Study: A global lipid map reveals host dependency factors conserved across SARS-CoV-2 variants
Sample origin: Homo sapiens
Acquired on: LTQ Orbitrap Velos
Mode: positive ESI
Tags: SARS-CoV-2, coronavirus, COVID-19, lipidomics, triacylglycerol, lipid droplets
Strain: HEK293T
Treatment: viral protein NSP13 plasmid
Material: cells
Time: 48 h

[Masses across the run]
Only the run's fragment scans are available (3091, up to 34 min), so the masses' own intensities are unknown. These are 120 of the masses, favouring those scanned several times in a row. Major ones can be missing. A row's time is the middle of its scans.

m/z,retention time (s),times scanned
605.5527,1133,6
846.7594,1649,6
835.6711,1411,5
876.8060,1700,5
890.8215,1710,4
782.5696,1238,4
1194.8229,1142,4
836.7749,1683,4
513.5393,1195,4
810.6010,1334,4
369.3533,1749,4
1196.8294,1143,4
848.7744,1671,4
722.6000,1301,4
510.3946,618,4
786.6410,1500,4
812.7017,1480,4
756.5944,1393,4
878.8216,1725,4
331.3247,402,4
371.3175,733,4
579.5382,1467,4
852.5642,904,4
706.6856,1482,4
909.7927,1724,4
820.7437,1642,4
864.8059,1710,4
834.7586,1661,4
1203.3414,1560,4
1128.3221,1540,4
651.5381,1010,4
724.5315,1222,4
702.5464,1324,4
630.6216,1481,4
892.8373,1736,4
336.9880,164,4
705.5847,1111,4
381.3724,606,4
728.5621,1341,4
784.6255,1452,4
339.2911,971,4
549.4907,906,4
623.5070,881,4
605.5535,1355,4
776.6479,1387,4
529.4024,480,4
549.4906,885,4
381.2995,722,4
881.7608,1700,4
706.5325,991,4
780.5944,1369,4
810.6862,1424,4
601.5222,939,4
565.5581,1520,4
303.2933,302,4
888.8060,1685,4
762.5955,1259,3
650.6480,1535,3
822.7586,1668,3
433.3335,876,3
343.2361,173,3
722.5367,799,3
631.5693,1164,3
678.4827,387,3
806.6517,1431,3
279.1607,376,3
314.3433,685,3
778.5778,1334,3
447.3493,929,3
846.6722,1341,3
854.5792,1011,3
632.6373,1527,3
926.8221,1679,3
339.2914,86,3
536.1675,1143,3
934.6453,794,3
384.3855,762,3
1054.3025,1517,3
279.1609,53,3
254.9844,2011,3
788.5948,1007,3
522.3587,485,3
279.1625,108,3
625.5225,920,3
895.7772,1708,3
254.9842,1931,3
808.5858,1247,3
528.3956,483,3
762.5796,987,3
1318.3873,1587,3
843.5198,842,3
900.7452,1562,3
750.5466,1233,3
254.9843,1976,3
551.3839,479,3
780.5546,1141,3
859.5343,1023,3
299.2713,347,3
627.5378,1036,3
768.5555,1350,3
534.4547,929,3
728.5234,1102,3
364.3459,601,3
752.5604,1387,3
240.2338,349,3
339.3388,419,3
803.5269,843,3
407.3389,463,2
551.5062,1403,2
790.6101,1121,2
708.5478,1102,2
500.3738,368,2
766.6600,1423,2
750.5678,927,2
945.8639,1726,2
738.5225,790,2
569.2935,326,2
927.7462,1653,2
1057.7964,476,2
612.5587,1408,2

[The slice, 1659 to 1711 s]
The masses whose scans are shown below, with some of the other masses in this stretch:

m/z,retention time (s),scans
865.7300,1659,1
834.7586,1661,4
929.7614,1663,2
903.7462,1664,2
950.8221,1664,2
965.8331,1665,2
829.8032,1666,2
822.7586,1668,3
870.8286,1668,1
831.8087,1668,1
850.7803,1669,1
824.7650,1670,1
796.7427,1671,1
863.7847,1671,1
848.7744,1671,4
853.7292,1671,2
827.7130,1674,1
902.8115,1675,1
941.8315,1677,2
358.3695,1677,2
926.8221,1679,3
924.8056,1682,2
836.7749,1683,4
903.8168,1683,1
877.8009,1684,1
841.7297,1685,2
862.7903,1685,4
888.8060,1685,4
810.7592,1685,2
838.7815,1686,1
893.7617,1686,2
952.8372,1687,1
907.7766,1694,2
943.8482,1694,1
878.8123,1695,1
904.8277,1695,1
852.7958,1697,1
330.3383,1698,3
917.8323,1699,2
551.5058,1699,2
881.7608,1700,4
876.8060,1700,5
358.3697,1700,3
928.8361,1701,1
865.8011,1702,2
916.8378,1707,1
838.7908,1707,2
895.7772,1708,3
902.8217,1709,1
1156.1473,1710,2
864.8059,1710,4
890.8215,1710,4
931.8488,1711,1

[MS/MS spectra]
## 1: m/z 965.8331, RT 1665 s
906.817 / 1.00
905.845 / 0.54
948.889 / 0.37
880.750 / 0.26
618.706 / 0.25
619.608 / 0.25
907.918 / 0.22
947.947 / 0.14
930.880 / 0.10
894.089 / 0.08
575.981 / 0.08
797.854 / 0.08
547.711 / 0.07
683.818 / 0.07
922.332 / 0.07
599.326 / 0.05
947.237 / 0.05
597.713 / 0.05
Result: Best ion formula, uncertain: C61H109N2O6+. Another ion of the same compound would help confirm this.
Peak assignments: 906.817 C59H106N2O4+•

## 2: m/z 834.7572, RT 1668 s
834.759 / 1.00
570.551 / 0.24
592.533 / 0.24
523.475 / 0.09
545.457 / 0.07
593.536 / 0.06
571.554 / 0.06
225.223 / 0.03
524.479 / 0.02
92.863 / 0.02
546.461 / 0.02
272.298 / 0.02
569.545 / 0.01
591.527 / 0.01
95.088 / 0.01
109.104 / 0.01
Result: Best ion formula, uncertain: C52H100NO6+. This scan alone may not settle the call.
Peak assignments: 225.223 C15H29O+; 523.475 C33H63O4+; 570.551 C35H72NO4+; 592.533 C37H70NO4+; 834.759 precursor

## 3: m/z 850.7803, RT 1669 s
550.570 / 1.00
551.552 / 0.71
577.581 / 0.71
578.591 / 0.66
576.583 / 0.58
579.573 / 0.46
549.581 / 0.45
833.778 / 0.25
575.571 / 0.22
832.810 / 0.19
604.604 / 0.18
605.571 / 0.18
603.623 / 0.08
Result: Best ion formula, uncertain: C53H102NO6+. What was isolated is the M+2 isotope of that ion.

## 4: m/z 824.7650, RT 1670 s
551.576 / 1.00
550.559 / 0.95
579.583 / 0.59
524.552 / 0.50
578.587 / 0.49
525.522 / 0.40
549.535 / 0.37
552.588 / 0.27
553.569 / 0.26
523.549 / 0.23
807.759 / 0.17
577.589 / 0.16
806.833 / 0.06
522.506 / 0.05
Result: Best ion formula, uncertain: C51H100NO6+. What was isolated is the M+2 isotope of that ion.

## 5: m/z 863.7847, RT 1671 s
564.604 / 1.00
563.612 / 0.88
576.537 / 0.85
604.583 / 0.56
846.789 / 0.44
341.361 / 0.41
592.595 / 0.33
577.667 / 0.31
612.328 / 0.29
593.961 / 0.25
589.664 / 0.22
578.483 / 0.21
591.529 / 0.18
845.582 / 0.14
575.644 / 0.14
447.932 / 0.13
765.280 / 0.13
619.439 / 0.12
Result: Best ion formula, uncertain: C53H103N2O6+. Another ion of the same compound would help confirm this.

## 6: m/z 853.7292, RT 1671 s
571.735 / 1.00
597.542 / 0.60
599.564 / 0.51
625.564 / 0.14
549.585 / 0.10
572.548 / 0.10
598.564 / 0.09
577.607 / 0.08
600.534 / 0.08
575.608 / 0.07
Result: Composition C53H98NaO6+; not identified further. This scan alone may not settle the call.

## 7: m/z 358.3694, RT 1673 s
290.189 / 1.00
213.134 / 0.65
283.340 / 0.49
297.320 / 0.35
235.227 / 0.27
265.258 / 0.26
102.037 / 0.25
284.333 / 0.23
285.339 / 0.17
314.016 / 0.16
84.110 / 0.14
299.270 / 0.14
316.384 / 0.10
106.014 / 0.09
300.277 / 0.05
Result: Best ion formula, uncertain: C22H48NO2+. Some main peaks are unassigned, so the spectrum may be mixed.

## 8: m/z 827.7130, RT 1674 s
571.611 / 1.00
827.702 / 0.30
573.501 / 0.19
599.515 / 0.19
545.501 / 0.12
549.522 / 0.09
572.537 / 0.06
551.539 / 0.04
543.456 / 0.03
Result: Best ion formula, uncertain: C51H96NaO6+. This scan alone may not settle the call.

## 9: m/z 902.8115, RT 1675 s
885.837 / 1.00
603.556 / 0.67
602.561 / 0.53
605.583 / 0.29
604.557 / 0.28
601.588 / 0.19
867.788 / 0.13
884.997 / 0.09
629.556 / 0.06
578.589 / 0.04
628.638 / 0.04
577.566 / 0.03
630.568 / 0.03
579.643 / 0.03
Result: Best ion formula, uncertain: C57H106NO6+. What was isolated is the M+2 isotope of that ion.

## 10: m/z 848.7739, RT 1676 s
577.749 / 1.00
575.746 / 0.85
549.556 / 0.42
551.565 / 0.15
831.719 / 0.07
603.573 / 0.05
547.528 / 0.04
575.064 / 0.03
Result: Best ion formula, uncertain: C53H102NO6+.

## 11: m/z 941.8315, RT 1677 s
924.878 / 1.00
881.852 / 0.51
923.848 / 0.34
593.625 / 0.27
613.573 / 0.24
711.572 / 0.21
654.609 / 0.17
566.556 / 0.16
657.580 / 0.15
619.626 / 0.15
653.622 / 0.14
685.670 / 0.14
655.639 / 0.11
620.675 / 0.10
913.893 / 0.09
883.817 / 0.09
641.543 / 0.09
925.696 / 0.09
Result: Best ion formula, uncertain: C59H109N2O6+. Another ion of the same compound would help confirm this.

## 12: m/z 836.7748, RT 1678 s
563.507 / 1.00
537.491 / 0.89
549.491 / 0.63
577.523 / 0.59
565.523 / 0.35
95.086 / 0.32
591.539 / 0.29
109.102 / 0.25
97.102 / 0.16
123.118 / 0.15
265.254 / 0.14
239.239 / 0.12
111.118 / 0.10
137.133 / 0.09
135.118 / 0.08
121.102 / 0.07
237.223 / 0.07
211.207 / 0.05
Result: [M+NH4]+ of TG 49:1, C52H98O6 (rule-based lipid annotation).
Peak assignments: 95.086 C7H11+; 97.102 C7H13+; 109.102 C8H13+; 111.118 C8H15+; 121.102 C9H13+; 123.118 C9H15+; 135.118 C10H15+; 137.133 C10H17+; 211.207 C14H27O+; 237.223 C16H29O+; 239.239 C16H31O+; 265.254 C18H33O+; 537.491 C34H65O4+; 549.491 C35H65O4+; 563.507 C36H67O4+; 565.523 C36H69O4+; 577.523 C37H69O4+; 591.539 C38H71O4+

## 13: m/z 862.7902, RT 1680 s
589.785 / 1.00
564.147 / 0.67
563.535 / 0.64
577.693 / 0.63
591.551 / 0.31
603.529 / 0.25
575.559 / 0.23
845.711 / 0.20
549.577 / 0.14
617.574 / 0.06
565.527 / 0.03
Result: Best ion formula, uncertain: C54H104NO6+.

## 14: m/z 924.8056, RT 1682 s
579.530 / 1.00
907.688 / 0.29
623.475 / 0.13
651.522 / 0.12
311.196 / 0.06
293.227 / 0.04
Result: Best ion formula, uncertain: C59H106NO6+.

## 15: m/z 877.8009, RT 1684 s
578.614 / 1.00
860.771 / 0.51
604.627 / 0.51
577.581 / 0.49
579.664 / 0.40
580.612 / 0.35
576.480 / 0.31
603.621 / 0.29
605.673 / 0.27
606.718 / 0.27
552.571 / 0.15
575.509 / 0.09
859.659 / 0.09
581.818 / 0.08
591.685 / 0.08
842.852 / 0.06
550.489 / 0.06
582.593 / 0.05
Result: Best ion formula, uncertain: C54H105N2O6+. This scan alone may not settle the call.
Peak assignments: 575.509 C37H67O4+; 576.480 C36H64O5+•; 591.685 C42H87+; 603.621 C40H79N2O+; 605.673 C41H85N2+

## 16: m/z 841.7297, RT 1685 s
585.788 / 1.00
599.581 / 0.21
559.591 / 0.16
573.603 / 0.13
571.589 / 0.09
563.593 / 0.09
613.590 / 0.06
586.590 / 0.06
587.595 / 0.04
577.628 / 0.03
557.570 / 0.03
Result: Appears at about the same time as scan 12, and together they fit one molecule, C52H98O6, as [M+NH4]+ there and [M+Na]+ here. So this ion is probably C52H98NaO6+.

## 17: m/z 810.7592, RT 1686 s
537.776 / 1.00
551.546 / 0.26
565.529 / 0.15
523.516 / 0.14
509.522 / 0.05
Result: Composition C50H100NO6+; not identified further. Some main peaks are unassigned, so the spectrum may be mixed.

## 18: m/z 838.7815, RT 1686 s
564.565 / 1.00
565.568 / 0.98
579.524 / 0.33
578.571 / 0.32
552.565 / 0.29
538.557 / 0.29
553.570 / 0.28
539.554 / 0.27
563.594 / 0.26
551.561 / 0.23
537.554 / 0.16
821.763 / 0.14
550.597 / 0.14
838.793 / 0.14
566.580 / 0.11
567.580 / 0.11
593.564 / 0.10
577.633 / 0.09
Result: Best ion formula, uncertain: C52H102NO6+. What was isolated is the M+2 isotope of that ion.

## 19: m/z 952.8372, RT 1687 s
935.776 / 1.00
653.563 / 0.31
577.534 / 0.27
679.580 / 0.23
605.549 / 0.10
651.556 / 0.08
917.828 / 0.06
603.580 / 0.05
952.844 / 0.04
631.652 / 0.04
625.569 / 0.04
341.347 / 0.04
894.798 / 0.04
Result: Composition C61H110NO6+; not identified further. Some main peaks are unassigned, so the spectrum may be mixed.

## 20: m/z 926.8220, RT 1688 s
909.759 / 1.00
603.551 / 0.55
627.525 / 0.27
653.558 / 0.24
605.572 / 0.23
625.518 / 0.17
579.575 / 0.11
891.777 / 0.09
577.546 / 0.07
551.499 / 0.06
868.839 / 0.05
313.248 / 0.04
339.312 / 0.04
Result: Best ion formula, uncertain: C59H108NO6+.

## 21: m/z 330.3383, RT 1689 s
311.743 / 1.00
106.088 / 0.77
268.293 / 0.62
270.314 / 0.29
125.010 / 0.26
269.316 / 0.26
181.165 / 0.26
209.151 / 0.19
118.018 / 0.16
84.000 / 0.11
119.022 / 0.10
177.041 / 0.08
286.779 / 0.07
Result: Composition C20H44NO2+; not identified further. Some main peaks are unassigned, so the spectrum may be mixed.

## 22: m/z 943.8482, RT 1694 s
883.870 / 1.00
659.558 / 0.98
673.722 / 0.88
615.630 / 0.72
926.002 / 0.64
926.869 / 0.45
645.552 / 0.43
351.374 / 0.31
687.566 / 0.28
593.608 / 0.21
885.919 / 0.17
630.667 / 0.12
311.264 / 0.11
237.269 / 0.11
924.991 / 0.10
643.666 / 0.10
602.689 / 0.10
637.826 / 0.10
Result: Best ion formula, uncertain: C59H111N2O6+. Another ion of the same compound would help confirm this.

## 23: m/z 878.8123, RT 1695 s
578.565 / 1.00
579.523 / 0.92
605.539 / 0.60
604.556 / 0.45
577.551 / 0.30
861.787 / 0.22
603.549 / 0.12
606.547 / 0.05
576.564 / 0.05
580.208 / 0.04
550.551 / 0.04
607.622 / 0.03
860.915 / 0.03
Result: Best ion formula, uncertain: C55H106NO6+. What was isolated is the M+2 isotope of that ion.

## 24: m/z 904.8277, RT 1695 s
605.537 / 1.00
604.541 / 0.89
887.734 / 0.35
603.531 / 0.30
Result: Composition C57H108NO6+; not identified further. What was isolated is the M+2 isotope of that ion.

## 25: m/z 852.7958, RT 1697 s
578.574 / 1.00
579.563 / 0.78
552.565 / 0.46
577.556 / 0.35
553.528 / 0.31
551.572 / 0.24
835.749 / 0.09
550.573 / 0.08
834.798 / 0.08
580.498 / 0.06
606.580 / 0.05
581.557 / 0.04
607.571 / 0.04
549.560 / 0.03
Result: Best ion formula, uncertain: C53H104NO6+. What was isolated is the M+2 isotope of that ion.

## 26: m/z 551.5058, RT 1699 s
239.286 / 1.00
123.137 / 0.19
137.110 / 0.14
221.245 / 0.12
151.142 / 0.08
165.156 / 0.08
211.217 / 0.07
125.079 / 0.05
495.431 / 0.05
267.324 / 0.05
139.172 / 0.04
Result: Composition C35H67O4+; not identified further. This scan alone may not settle the call. Some main peaks are unassigned, so the spectrum may be mixed.

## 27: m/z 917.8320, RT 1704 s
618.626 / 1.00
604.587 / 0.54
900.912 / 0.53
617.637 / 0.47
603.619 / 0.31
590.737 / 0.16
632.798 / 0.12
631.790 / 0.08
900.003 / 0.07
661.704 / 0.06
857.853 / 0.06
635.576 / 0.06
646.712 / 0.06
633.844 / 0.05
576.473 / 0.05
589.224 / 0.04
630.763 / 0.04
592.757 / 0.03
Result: Best ion formula, uncertain: C57H109N2O6+. Another ion of the same compound would help confirm this.

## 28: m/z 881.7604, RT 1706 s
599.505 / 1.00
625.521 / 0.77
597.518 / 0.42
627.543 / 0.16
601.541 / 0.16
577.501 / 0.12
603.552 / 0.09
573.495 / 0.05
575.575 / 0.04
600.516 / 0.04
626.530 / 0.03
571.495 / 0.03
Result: Ion C55H102NaO6+, likely [M+Na]+ of C55H102O6; structure open. This scan alone may not settle the call.
Peak assignments: 577.501 C38H66NaO2+; 603.552 C41H72NaO+; 625.521 C39H70NaO4+

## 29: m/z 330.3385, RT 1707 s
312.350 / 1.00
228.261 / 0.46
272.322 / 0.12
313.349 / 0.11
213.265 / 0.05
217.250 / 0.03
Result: Best ion formula, uncertain: C20H44NO2+. Some main peaks are unassigned, so the spectrum may be mixed.

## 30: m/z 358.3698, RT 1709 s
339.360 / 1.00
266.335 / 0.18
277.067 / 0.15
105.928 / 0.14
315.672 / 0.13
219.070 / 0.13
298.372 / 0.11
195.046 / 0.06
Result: Best ion formula, uncertain: C22H48NO2+.

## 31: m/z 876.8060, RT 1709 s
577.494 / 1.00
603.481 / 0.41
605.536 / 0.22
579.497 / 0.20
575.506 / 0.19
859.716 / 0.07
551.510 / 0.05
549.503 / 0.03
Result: Elutes with scan 28, and the two masses fit one molecule, C55H102O6, as [M+Na]+ there and [M+NH4]+ here. The ion is then C55H106NO6+.

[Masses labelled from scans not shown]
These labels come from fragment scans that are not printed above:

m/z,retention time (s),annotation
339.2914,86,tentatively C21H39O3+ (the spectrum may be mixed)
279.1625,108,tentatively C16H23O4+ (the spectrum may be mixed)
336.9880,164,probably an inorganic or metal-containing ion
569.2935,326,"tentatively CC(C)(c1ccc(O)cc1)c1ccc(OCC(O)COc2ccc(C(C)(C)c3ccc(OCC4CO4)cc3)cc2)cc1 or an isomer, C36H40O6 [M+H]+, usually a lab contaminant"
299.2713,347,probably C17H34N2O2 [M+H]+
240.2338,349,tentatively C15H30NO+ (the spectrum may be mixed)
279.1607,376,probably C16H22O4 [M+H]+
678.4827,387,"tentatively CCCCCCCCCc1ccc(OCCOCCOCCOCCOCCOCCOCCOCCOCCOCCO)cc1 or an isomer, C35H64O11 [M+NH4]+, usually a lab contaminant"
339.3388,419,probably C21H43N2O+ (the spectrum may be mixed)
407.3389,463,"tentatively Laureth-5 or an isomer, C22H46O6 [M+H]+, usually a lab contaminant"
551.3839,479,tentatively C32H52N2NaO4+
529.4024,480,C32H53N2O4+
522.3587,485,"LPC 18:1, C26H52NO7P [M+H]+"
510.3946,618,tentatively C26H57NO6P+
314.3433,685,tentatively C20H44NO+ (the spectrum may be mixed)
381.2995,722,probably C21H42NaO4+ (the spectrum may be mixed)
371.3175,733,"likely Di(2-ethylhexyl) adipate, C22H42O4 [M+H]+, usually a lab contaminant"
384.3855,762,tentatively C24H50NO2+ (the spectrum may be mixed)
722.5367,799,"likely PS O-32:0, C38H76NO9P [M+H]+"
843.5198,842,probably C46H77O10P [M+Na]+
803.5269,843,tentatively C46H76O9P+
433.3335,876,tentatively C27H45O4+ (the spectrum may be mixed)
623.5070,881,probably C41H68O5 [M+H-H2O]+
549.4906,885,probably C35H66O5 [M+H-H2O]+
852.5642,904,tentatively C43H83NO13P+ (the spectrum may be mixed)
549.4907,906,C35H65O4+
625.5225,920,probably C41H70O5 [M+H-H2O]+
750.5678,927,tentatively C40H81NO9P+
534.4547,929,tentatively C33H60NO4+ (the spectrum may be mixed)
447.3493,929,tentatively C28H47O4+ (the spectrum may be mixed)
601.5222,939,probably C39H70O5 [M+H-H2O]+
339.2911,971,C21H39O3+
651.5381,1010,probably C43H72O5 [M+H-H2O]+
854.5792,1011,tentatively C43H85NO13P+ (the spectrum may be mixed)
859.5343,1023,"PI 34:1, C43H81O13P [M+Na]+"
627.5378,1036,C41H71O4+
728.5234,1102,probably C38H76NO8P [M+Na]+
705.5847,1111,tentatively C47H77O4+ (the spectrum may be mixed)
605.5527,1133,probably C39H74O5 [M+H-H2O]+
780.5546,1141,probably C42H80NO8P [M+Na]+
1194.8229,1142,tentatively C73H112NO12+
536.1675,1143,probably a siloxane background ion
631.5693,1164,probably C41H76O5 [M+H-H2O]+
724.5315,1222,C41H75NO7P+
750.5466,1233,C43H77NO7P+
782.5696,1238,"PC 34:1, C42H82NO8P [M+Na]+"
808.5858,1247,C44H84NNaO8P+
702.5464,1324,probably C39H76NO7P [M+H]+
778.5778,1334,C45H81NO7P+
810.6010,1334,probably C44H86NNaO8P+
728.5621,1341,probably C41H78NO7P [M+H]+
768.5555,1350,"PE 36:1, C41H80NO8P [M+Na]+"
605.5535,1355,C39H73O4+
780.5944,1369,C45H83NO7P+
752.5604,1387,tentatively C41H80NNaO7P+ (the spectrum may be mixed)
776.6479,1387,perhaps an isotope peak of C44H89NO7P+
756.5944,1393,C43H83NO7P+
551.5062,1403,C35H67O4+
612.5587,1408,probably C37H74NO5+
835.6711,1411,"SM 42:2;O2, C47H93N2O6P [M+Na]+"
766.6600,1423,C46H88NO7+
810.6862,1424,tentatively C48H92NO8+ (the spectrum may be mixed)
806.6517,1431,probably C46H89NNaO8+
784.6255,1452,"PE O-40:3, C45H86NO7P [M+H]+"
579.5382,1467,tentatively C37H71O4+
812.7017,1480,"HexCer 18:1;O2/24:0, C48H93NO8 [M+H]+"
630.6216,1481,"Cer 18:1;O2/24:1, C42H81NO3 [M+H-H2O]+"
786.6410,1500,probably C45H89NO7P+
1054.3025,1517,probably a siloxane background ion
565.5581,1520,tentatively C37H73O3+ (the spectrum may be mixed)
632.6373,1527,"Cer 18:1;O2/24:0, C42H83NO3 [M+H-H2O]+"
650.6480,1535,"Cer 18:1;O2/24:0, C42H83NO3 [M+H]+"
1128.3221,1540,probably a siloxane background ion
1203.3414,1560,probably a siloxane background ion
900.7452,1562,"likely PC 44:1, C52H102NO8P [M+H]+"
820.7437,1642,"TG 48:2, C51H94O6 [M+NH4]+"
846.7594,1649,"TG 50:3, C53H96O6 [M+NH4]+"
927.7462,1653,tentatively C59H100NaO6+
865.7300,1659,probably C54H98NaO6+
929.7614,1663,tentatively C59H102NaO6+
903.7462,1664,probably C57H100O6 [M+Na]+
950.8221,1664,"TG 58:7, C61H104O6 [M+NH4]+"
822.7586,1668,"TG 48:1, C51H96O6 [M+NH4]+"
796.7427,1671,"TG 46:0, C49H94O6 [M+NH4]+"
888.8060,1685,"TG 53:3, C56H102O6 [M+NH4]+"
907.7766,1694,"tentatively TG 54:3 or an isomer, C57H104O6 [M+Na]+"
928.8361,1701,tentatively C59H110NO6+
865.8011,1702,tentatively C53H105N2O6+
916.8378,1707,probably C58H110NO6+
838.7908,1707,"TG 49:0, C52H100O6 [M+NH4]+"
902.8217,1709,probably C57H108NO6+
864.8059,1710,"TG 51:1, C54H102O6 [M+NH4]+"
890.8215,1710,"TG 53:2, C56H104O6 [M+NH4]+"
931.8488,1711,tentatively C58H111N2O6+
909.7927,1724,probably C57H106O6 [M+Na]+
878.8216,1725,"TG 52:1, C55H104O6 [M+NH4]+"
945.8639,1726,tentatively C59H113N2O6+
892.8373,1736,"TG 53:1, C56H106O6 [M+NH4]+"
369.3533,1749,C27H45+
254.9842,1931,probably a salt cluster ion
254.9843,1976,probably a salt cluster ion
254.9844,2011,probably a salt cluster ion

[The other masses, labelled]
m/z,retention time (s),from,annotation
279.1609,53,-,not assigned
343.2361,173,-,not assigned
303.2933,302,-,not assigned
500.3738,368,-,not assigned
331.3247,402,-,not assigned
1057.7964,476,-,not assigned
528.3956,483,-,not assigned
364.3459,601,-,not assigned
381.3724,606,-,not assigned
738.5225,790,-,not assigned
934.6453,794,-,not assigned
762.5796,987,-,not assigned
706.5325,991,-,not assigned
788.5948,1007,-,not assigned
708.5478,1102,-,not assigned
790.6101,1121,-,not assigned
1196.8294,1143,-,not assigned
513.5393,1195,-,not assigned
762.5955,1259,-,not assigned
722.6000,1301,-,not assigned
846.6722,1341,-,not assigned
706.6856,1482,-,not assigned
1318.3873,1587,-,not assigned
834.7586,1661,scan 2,tentatively C52H100NO6+
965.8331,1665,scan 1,tentatively C61H109N2O6+
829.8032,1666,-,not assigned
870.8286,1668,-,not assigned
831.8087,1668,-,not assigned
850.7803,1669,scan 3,perhaps an isotope peak of C53H102NO6+
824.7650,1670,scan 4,perhaps an isotope peak of C51H100NO6+
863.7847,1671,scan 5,tentatively C53H103N2O6+
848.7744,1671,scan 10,tentatively C53H102NO6+
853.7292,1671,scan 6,probably C53H98NaO6+
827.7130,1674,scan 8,tentatively C51H96NaO6+
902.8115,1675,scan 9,perhaps an isotope peak of C57H106NO6+
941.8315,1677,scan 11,tentatively C59H109N2O6+
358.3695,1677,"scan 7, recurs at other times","tentatively C22H48NO2+ (the spectrum may be mixed) (perhaps background, or a peak's tail)"
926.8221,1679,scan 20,tentatively C59H108NO6+
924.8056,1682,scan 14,tentatively C59H106NO6+
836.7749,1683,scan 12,"TG 49:1, C52H98O6 [M+NH4]+"
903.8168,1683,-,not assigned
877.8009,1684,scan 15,tentatively C54H105N2O6+
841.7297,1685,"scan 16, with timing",probably [M+Na]+ of the molecule that gives 836.7749 (TG 49:1)
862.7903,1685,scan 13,tentatively C54H104NO6+
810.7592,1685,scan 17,probably C50H100NO6+ (the spectrum may be mixed)
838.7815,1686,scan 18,perhaps an isotope peak of C52H102NO6+
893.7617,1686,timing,probably [M+Na]+ of the molecule that gives 888.8060 (TG 53:3)
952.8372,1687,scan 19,probably C61H110NO6+ (the spectrum may be mixed)
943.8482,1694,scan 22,tentatively C59H111N2O6+
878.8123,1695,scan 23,perhaps an isotope peak of C55H106NO6+
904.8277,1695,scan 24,perhaps an isotope peak of C57H108NO6+
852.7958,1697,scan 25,perhaps an isotope peak of C53H104NO6+
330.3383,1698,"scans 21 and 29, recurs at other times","probably C20H44NO2+ (the spectrum may be mixed) (perhaps background, or a peak's tail)"
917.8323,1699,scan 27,tentatively C57H109N2O6+
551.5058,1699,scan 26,probably C35H67O4+ (the spectrum may be mixed)
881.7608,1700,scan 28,probably C55H102O6 [M+Na]+
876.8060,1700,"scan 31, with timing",probably [M+NH4]+ of the molecule that gives 881.7608 (C55H102O6)
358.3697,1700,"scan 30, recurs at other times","tentatively C22H48NO2+ (perhaps background, or a peak's tail)"
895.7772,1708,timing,probably [M+Na]+ of the molecule that gives 890.8215 (TG 53:2)
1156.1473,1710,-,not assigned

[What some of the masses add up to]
- At 1683 s, 2 masses probably come from one molecule, TG 49:1 (C52H98O6): 836.7749 [M+NH4]+ and 841.7297 [M+Na]+.
- At 1685 s, 2 masses probably come from one molecule, TG 53:3 (C56H102O6): 888.8060 [M+NH4]+ and 893.7617 [M+Na]+.
- At 1700 s, 2 masses probably come from one molecule, C55H102O6: 881.7608 [M+Na]+ and 876.8060 [M+NH4]+.
- At 1710 s, 2 masses probably come from one molecule, TG 53:2 (C56H104O6): 890.8215 [M+NH4]+ and 895.7772 [M+Na]+.